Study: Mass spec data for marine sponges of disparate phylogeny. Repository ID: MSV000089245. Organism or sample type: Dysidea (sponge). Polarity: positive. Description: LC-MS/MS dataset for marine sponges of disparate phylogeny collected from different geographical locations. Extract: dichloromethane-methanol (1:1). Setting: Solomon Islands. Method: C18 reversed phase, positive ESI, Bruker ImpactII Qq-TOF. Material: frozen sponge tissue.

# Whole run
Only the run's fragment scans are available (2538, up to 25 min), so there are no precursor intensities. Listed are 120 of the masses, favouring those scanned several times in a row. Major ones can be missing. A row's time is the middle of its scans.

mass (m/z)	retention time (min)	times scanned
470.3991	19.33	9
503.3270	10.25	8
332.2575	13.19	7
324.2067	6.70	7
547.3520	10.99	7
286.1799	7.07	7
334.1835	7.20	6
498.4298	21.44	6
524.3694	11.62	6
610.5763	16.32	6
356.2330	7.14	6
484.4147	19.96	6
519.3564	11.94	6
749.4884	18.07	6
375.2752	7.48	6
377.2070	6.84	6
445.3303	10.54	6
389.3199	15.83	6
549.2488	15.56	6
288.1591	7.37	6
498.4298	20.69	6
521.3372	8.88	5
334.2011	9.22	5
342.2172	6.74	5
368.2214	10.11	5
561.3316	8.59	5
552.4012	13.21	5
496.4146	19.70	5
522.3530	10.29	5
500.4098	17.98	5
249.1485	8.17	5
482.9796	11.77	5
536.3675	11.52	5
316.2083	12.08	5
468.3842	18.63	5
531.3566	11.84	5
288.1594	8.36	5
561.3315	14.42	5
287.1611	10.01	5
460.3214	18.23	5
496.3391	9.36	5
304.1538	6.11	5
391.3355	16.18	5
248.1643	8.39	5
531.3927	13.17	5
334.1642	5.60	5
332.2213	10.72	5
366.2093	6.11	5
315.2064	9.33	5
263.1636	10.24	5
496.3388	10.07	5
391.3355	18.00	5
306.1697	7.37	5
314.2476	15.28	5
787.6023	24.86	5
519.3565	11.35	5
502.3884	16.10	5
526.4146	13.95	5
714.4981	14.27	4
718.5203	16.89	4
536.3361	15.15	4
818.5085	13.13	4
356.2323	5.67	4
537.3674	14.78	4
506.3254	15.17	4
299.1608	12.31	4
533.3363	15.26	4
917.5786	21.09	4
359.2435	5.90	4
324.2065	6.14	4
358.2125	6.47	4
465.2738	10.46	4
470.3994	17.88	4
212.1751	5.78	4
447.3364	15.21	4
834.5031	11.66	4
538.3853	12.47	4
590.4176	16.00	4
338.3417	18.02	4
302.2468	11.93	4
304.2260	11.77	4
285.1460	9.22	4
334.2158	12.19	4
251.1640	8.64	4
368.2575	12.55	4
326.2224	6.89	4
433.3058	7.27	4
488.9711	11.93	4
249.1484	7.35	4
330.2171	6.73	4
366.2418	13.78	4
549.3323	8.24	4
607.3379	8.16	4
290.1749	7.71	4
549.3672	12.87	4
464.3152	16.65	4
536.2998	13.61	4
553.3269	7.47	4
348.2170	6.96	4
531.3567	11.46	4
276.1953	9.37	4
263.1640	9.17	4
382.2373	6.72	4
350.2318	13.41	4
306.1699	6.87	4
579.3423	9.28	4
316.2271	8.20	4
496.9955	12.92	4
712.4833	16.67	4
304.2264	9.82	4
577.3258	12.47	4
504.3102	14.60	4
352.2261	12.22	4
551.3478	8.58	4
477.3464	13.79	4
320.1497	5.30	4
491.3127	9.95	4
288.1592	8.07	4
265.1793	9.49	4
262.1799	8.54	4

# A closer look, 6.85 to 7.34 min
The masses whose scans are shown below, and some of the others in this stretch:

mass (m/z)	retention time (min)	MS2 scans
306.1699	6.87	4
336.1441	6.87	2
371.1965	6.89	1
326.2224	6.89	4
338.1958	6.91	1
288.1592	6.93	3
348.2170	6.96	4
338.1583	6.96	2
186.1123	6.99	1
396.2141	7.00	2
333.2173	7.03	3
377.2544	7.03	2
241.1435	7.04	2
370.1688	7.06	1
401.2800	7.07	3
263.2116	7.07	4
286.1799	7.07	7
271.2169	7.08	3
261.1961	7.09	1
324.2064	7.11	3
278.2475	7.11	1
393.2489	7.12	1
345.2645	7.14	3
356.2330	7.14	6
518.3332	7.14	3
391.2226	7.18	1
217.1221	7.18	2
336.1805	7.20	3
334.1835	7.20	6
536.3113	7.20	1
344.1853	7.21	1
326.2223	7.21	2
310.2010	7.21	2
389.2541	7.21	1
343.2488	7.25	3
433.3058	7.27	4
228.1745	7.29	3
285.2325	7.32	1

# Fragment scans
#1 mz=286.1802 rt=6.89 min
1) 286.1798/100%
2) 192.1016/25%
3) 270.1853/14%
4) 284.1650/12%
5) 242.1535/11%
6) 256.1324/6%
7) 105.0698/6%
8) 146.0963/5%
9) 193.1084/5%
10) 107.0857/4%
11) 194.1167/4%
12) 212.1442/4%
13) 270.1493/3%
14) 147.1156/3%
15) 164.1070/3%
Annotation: Composition C18H24NO2+; not identified further.
Fragment ions:
286.1798 = C18H24NO2+ (precursor)
270.1493 = C17H20NO2+ (loss of CH4)
256.1324 = C16H18NO2+ (loss of C2H6)
242.1535 = C16H20NO+ (loss of C2H4O)
194.1167 = C11H16NO2+ (loss of C7H8)
193.1084 = C11H15NO2+•
192.1016 = C11H14NO2+ (loss of C7H10)
164.1070 = C10H14NO+
147.1156 = C11H15+
146.0963 = C10H12N+
107.0857 = C8H11+
105.0698 = C8H9+

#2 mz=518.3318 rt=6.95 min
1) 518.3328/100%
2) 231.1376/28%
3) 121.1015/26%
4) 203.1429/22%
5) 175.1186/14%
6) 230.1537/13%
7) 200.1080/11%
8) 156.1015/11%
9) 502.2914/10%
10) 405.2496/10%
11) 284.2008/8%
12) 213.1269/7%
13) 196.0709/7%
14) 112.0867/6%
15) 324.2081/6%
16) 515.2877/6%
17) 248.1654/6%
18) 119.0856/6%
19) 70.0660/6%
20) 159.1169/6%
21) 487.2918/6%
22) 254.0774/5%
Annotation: Small ions: 159.1169 C12H15+, 119.0856 C9H11+, 112.0867 C5H10N3+.

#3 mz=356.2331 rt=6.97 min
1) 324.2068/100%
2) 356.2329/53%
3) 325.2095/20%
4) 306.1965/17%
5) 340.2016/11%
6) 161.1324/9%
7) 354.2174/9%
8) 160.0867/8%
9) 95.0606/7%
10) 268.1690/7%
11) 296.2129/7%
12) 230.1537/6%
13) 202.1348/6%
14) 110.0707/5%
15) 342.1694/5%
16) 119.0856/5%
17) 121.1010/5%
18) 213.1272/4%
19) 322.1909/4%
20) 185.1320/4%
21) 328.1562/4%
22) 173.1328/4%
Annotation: Likely formula C21H29N3O2 ([M+H]+, ion C21H30N3O2+).
Fragment ions:
356.2329 = C21H30N3O2+ (precursor)
340.2016 = C20H26N3O2+ (loss of CH4)
324.2068 = C20H26N3O+ (loss of CH4O)
322.1909 = C20H24N3O+
306.1965 = C20H24N3+
268.1690 = C18H22NO+ (loss of C3H8N2O)
230.1537 = C15H20NO+
213.1272 = C15H17O+
185.1320 = C14H17+
161.1324 = C12H17+
160.0867 = C9H10N3+
119.0856 = C9H11+
110.0707 = C5H8N3+
95.0606 = C5H7N2+

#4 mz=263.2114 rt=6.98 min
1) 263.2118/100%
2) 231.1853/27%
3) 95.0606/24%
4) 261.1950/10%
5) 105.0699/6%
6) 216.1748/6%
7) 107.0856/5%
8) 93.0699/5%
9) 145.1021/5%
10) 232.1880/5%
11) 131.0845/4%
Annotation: Composition C16H27N2O+; not identified further.
Fragment ions:
263.2118 = C16H27N2O+ (precursor)
231.1853 = C15H23N2+ (loss of CH4O)
216.1748 = C15H22N+ (loss of CH5NO)
131.0845 = C10H11+
107.0856 = C8H11+
105.0699 = C8H9+
95.0606 = C5H7N2+
93.0699 = C7H9+

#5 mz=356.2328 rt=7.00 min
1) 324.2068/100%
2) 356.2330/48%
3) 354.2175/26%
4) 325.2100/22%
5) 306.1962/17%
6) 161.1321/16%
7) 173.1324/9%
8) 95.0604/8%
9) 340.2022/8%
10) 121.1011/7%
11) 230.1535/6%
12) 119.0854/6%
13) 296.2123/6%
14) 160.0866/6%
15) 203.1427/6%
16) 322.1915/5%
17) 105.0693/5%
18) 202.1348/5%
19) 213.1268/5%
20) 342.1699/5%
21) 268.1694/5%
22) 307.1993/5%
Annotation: Likely formula C21H29N3O2 ([M+H]+, ion C21H30N3O2+).
Fragment ions:
356.2330 = C21H30N3O2+ (precursor)
340.2022 = C20H26N3O2+ (loss of CH4)
324.2068 = C20H26N3O+ (loss of CH4O)
322.1915 = C20H24N3O+
306.1962 = C20H24N3+
296.2123 = C19H26N3+ (loss of C2H4O2)
268.1694 = C18H22NO+ (loss of C3H8N2O)
230.1535 = C15H20NO+
213.1268 = C15H17O+
203.1427 = C14H19O+
173.1324 = C13H17+
161.1321 = C12H17+
160.0866 = C9H10N3+
119.0854 = C9H11+
105.0693 = C8H9+
95.0604 = C5H7N2+

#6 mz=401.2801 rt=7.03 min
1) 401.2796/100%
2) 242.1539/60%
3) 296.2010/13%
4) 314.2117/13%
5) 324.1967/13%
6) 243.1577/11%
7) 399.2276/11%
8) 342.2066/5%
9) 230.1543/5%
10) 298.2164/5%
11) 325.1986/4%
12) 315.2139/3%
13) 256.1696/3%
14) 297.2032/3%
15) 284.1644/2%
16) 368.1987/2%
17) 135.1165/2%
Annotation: Best ion formula, uncertain: C24H37N2O3+.
Fragment ions:
401.2796 = C24H37N2O3+ (precursor)
342.2066 = C21H28NO3+ (loss of C3H9N)
324.1967 = C21H26NO2+
314.2117 = C20H28NO2+ (loss of C4H9NO)
298.2164 = C20H28NO+
296.2010 = C20H26NO+
256.1696 = C17H22NO+
242.1539 = C16H20NO+
230.1543 = C15H20NO+

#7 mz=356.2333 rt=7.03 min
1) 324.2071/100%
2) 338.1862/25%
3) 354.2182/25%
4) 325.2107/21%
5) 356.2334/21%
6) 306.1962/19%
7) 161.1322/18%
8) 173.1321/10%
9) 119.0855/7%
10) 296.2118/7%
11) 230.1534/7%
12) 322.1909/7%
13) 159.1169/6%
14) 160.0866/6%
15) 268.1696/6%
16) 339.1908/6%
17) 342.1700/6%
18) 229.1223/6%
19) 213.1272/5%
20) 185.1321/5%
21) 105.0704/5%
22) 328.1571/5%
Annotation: Likely formula C21H29N3O2 ([M+H]+, ion C21H30N3O2+).
Fragment ions:
356.2334 = C21H30N3O2+ (precursor)
324.2071 = C20H26N3O+ (loss of CH4O)
322.1909 = C20H24N3O+
306.1962 = C20H24N3+
296.2118 = C19H26N3+ (loss of C2H4O2)
268.1696 = C18H22NO+ (loss of C3H8N2O)
230.1534 = C15H20NO+
229.1223 = C15H17O2+
213.1272 = C15H17O+
185.1321 = C14H17+
173.1321 = C13H17+
161.1322 = C12H17+
160.0866 = C9H10N3+
159.1169 = C12H15+
119.0855 = C9H11+
105.0704 = C8H9+

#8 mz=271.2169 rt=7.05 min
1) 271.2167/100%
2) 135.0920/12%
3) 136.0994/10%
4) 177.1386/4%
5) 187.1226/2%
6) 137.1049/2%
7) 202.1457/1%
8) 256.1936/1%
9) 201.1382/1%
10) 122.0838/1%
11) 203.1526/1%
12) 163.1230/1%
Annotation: Likely formula C18H26N2 ([M+H]+, ion C18H27N2+).
Fragment ions:
271.2167 = C18H27N2+ (precursor)
202.1457 = C13H18N2+•
201.1382 = C13H17N2+ (loss of C5H10)
187.1226 = C12H15N2+ (loss of C6H12)
177.1386 = C11H17N2+ (loss of C7H10)
163.1230 = C10H15N2+
136.0994 = C8H12N2+•
135.0920 = C8H11N2+

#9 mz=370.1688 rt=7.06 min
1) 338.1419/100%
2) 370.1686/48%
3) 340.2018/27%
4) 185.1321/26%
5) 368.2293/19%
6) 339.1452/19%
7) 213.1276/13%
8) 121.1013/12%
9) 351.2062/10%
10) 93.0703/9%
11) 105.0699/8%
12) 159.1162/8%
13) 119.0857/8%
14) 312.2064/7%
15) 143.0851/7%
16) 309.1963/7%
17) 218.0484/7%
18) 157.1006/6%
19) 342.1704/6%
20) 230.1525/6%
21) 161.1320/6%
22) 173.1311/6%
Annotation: Losses from the precursor: CH4O to 338.1419. Small ions: 161.1320 C12H17+, 159.1162 C12H15+, 157.1006 C12H13+, 143.0851 C11H11+, 119.0857 C9H11+, 105.0699 C8H9+, 93.0703 C7H9+.

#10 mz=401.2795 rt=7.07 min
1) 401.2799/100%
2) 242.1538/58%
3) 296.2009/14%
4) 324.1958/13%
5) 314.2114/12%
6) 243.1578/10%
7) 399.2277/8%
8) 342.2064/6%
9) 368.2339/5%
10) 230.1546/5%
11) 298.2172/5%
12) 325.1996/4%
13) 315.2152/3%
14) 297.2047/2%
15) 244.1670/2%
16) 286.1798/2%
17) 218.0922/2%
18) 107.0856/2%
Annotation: Best ion formula, uncertain: C24H37N2O3+.
Fragment ions:
401.2799 = C24H37N2O3+ (precursor)
342.2064 = C21H28NO3+ (loss of C3H9N)
324.1958 = C21H26NO2+
314.2114 = C20H28NO2+ (loss of C4H9NO)
298.2172 = C20H28NO+
296.2009 = C20H26NO+
242.1538 = C16H20NO+
230.1546 = C15H20NO+

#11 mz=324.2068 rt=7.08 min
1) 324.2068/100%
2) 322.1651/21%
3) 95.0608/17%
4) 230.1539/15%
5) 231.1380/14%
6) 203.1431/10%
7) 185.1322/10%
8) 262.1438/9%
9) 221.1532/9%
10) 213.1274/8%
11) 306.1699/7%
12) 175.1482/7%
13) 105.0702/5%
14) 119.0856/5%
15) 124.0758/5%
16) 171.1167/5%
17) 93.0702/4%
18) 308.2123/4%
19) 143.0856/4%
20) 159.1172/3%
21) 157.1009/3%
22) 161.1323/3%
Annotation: Composition C20H26N3O+; not identified further. This scan alone may not settle the call.
Fragment ions:
324.2068 = C20H26N3O+ (precursor)
230.1539 = C15H20NO+ (loss of C5H6N2)
213.1274 = C15H17O+
203.1431 = C14H19O+
185.1322 = C14H17+
175.1482 = C13H19+
171.1167 = C13H15+
161.1323 = C12H17+
159.1172 = C12H15+
157.1009 = C12H13+
143.0856 = C11H11+
124.0758 = C7H10NO+
119.0856 = C9H11+
105.0702 = C8H9+
95.0608 = C5H7N2+
93.0702 = C7H9+

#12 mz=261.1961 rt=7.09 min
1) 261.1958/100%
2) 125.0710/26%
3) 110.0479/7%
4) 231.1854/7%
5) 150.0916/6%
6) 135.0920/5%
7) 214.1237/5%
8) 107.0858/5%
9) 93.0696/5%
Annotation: Best ion formula, uncertain: C16H25N2O+.
Fragment ions:
261.1958 = C16H25N2O+ (precursor)
231.1854 = C15H23N2+ (loss of CH2O)
150.0916 = C9H12NO+
135.0920 = C8H11N2+
125.0710 = C6H9N2O+
110.0479 = C5H6N2O+•
107.0858 = C8H11+
93.0696 = C7H9+

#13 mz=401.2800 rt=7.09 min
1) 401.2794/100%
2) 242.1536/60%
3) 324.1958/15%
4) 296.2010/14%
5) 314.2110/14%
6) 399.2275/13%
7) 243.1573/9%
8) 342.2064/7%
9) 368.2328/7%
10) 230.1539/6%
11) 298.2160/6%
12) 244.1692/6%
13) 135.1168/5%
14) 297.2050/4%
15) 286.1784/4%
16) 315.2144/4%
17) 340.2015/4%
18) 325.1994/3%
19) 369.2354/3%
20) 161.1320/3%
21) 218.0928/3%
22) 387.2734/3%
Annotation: Best ion formula, uncertain: C24H37N2O3+.
Fragment ions:
401.2794 = C24H37N2O3+ (precursor)
368.2328 = C24H32O3+•
342.2064 = C21H28NO3+ (loss of C3H9N)
324.1958 = C21H26NO2+
314.2110 = C20H28NO2+ (loss of C4H9NO)
298.2160 = C20H28NO+
296.2010 = C20H26NO+
286.1784 = C18H24NO2+
244.1692 = C16H22NO+
242.1536 = C16H20NO+
230.1539 = C15H20NO+
161.1320 = C12H17+

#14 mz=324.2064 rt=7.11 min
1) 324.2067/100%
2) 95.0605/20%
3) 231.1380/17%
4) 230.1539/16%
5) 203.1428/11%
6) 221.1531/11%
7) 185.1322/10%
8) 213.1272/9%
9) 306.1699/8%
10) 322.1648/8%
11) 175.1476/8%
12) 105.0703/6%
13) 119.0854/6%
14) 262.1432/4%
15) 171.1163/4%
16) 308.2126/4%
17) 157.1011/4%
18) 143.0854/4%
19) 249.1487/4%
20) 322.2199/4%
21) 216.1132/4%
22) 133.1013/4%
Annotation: Composition C20H26N3O+; not identified further. This scan alone may not settle the call.
Fragment ions:
324.2067 = C20H26N3O+ (precursor)
230.1539 = C15H20NO+ (loss of C5H6N2)
216.1132 = C12H14N3O+
213.1272 = C15H17O+
203.1428 = C14H19O+
185.1322 = C14H17+
175.1476 = C13H19+
171.1163 = C13H15+
157.1011 = C12H13+
143.0854 = C11H11+
133.1013 = C10H13+
119.0854 = C9H11+
105.0703 = C8H9+
95.0605 = C5H7N2+

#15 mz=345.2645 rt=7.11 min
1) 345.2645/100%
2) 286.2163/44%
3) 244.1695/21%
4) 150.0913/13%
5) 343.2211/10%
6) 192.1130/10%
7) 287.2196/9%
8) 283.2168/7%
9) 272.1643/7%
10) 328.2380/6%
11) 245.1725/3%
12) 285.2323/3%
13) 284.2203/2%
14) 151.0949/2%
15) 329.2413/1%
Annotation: Likely formula C20H32N4O ([M+H]+, ion C20H33N4O+).
Fragment ions:
345.2645 = C20H33N4O+ (precursor)
328.2380 = C20H30N3O+ (loss of NH3)
286.2163 = C19H28NO+ (loss of CH5N3)
285.2323 = C19H29N2+ (loss of CH4N2O)
283.2168 = C19H27N2+ (loss of CH6N2O)
244.1695 = C16H22NO+
192.1130 = C10H14N3O+
150.0913 = C9H12NO+

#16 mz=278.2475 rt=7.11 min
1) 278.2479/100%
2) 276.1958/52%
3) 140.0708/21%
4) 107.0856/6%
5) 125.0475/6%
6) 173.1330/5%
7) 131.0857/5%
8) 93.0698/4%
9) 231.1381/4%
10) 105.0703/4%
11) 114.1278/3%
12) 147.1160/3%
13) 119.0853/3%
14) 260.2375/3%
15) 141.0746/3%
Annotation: Best ion formula, uncertain: C18H32NO+.

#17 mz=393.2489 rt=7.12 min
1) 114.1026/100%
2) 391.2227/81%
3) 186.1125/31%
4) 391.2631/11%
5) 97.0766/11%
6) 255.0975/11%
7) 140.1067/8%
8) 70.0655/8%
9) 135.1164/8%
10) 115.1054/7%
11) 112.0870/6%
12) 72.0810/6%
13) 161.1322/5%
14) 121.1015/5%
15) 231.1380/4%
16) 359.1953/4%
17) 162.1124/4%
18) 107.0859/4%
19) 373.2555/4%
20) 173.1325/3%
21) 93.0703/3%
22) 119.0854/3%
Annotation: Best ion formula, uncertain: C20H33N4O4+.
Fragment ions:
231.1380 = C15H19O2+
186.1125 = C9H16NO3+
161.1322 = C12H17+
140.1067 = C8H14NO+
114.1026 = C5H12N3+
112.0870 = C5H10N3+
97.0766 = C5H9N2+
72.0810 = C4H10N+
70.0655 = C4H8N+

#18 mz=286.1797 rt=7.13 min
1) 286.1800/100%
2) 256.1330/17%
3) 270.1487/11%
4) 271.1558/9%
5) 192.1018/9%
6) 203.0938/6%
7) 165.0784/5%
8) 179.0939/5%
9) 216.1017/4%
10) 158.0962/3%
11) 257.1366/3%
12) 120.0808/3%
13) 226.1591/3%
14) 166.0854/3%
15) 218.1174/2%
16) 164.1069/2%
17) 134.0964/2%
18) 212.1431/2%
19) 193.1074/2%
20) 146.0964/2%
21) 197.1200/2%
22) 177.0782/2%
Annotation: Composition C18H24NO2+; not identified further.
Fragment ions:
286.1800 = C18H24NO2+ (precursor)
271.1558 = C17H21NO2+•
270.1487 = C17H20NO2+ (loss of CH4)
256.1330 = C16H18NO2+ (loss of C2H6)
226.1591 = C16H20N+ (loss of C2H4O2)
218.1174 = C13H16NO2+ (loss of C5H8)
216.1017 = C13H14NO2+ (loss of C5H10)
212.1431 = C15H18N+ (loss of C3H6O2)
203.0938 = C12H13NO2+•
192.1018 = C11H14NO2+ (loss of C7H10)
179.0939 = C10H13NO2+•
166.0854 = C9H12NO2+
165.0784 = C9H11NO2+•
164.1069 = C10H14NO+
158.0962 = C11H12N+
146.0964 = C10H12N+
134.0964 = C9H12N+
120.0808 = C8H10N+

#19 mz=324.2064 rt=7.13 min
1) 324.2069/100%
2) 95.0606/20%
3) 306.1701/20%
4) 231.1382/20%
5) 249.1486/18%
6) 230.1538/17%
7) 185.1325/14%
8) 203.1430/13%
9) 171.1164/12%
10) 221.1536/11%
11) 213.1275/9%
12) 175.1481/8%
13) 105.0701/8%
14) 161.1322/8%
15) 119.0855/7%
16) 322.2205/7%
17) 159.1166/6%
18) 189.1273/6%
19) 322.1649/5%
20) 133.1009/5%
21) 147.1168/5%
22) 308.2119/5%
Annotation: Composition C20H26N3O+; not identified further. This scan alone may not settle the call.
Fragment ions:
324.2069 = C20H26N3O+ (precursor)
230.1538 = C15H20NO+ (loss of C5H6N2)
213.1275 = C15H17O+
203.1430 = C14H19O+
189.1273 = C13H17O+
185.1325 = C14H17+
175.1481 = C13H19+
171.1164 = C13H15+
161.1322 = C12H17+
159.1166 = C12H15+
147.1168 = C11H15+
133.1009 = C10H13+
119.0855 = C9H11+
105.0701 = C8H9+
95.0606 = C5H7N2+

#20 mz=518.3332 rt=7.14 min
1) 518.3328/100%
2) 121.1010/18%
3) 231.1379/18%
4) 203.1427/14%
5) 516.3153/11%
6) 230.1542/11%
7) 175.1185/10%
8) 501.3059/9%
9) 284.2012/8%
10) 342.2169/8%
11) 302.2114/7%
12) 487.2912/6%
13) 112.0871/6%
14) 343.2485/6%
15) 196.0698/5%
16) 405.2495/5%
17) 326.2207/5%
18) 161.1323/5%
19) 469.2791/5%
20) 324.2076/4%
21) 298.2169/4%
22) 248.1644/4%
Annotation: Losses from the precursor: NH3 to 501.3059, CH5N to 487.2912. Small ions: 161.1323 C12H17+.

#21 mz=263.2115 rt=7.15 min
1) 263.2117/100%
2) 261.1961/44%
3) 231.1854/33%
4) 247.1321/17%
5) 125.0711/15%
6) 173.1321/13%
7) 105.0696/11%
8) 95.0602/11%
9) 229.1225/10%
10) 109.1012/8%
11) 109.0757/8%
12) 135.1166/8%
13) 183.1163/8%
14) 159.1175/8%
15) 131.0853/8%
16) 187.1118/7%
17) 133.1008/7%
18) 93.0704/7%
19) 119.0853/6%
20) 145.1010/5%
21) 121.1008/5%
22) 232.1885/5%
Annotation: Composition C16H27N2O+; not identified further. This scan alone may not settle the call.
Fragment ions:
263.2117 = C16H27N2O+ (precursor)
231.1854 = C15H23N2+ (loss of CH4O)
173.1321 = C13H17+ (loss of C3H10N2O)
159.1175 = C12H15+
145.1010 = C11H13+
133.1008 = C10H13+
131.0853 = C10H11+
125.0711 = C6H9N2O+
119.0853 = C9H11+
109.1012 = C8H13+
109.0757 = C6H9N2+
105.0696 = C8H9+
95.0602 = C5H7N2+
93.0704 = C7H9+

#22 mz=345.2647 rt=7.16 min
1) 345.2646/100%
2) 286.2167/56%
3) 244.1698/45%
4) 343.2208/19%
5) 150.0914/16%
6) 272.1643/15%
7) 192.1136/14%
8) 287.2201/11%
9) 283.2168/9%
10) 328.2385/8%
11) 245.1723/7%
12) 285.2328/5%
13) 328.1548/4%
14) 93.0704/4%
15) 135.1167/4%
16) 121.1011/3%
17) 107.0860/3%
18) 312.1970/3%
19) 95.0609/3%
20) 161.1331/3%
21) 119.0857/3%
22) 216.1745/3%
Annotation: Likely formula C20H32N4O ([M+H]+, ion C20H33N4O+).
Fragment ions:
345.2646 = C20H33N4O+ (precursor)
328.2385 = C20H30N3O+ (loss of NH3)
286.2167 = C19H28NO+ (loss of CH5N3)
285.2328 = C19H29N2+ (loss of CH4N2O)
283.2168 = C19H27N2+ (loss of CH6N2O)
244.1698 = C16H22NO+
216.1745 = C15H22N+
192.1136 = C10H14N3O+
161.1331 = C12H17+
150.0914 = C9H12NO+
119.0857 = C9H11+
107.0860 = C8H11+
95.0609 = C5H7N2+
93.0704 = C7H9+

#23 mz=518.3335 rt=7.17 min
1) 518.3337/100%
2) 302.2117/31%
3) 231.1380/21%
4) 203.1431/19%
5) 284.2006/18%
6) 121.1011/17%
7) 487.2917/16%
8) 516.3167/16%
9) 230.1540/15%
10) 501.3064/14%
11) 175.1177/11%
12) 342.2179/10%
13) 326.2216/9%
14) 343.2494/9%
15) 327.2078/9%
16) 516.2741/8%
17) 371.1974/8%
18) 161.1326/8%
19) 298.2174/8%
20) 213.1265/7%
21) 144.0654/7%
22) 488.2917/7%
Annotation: Ranked ion formulas (unconfirmed): C30H45N3NaO3+, score 0.23. Losses from the precursor: NH3 to 501.3064, CH5N to 487.2917. Small ions: 161.1326 C12H17+, 144.0654 C6H10NO3+.

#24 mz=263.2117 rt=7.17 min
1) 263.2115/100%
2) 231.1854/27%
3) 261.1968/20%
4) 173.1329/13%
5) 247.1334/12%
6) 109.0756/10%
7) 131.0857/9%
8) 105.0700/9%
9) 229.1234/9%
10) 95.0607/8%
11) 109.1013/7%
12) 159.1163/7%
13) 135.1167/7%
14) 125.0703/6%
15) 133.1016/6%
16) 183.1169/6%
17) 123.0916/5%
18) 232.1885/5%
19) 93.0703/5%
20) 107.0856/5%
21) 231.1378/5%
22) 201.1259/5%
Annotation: Composition C16H27N2O+; not identified further. This scan alone may not settle the call.
Fragment ions:
263.2115 = C16H27N2O+ (precursor)
231.1854 = C15H23N2+ (loss of CH4O)
173.1329 = C13H17+ (loss of C3H10N2O)
159.1163 = C12H15+
133.1016 = C10H13+
131.0857 = C10H11+
125.0703 = C6H9N2O+
123.0916 = C7H11N2+
109.1013 = C8H13+
109.0756 = C6H9N2+
107.0856 = C8H11+
105.0700 = C8H9+
95.0607 = C5H7N2+
93.0703 = C7H9+

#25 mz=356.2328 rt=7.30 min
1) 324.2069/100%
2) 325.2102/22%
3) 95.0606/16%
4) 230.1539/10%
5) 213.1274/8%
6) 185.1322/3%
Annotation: Likely formula C21H29N3O2 ([M+H]+, ion C21H30N3O2+).
Fragment ions:
324.2069 = C20H26N3O+ (loss of CH4O)
230.1539 = C15H20NO+
213.1274 = C15H17O+
95.0606 = C5H7N2+

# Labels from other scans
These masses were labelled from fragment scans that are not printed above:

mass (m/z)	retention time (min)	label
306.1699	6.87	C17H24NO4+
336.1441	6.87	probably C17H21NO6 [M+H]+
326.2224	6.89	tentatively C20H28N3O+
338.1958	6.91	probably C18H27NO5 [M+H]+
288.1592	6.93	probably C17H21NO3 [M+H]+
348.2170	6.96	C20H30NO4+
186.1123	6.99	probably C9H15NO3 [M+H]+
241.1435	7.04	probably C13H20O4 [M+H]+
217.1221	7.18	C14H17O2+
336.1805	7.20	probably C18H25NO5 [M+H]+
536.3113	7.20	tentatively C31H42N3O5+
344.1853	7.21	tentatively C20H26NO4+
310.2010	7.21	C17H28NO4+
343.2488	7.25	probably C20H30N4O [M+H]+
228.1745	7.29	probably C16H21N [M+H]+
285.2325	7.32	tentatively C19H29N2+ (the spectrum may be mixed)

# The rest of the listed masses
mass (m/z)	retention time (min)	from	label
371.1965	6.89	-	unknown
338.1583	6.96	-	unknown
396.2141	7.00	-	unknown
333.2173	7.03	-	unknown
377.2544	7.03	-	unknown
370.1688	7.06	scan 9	unknown
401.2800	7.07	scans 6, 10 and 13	tentatively C24H37N2O3+
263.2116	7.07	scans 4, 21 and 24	C16H27N2O+
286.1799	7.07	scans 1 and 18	C18H24NO2+
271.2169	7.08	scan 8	probably C18H26N2 [M+H]+
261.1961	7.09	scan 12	tentatively C16H25N2O+
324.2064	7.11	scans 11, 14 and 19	probably C20H26N3O+
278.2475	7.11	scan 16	tentatively C18H32NO+
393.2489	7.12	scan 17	tentatively C20H33N4O4+
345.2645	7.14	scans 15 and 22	probably C20H32N4O [M+H]+
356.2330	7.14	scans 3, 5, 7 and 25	probably C21H29N3O2 [M+H]+
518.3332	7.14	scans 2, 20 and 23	unknown
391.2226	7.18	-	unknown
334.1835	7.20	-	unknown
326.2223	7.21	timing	probably [M+H-NH3]+ of the molecule that gives 343.2488 (C20H30N4O)
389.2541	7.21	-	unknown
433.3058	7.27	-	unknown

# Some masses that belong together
- At 7.25 min, 2 masses probably come from one molecule, C20H30N4O: 343.2488 [M+H]+ and 326.2223 [M+H-NH3]+.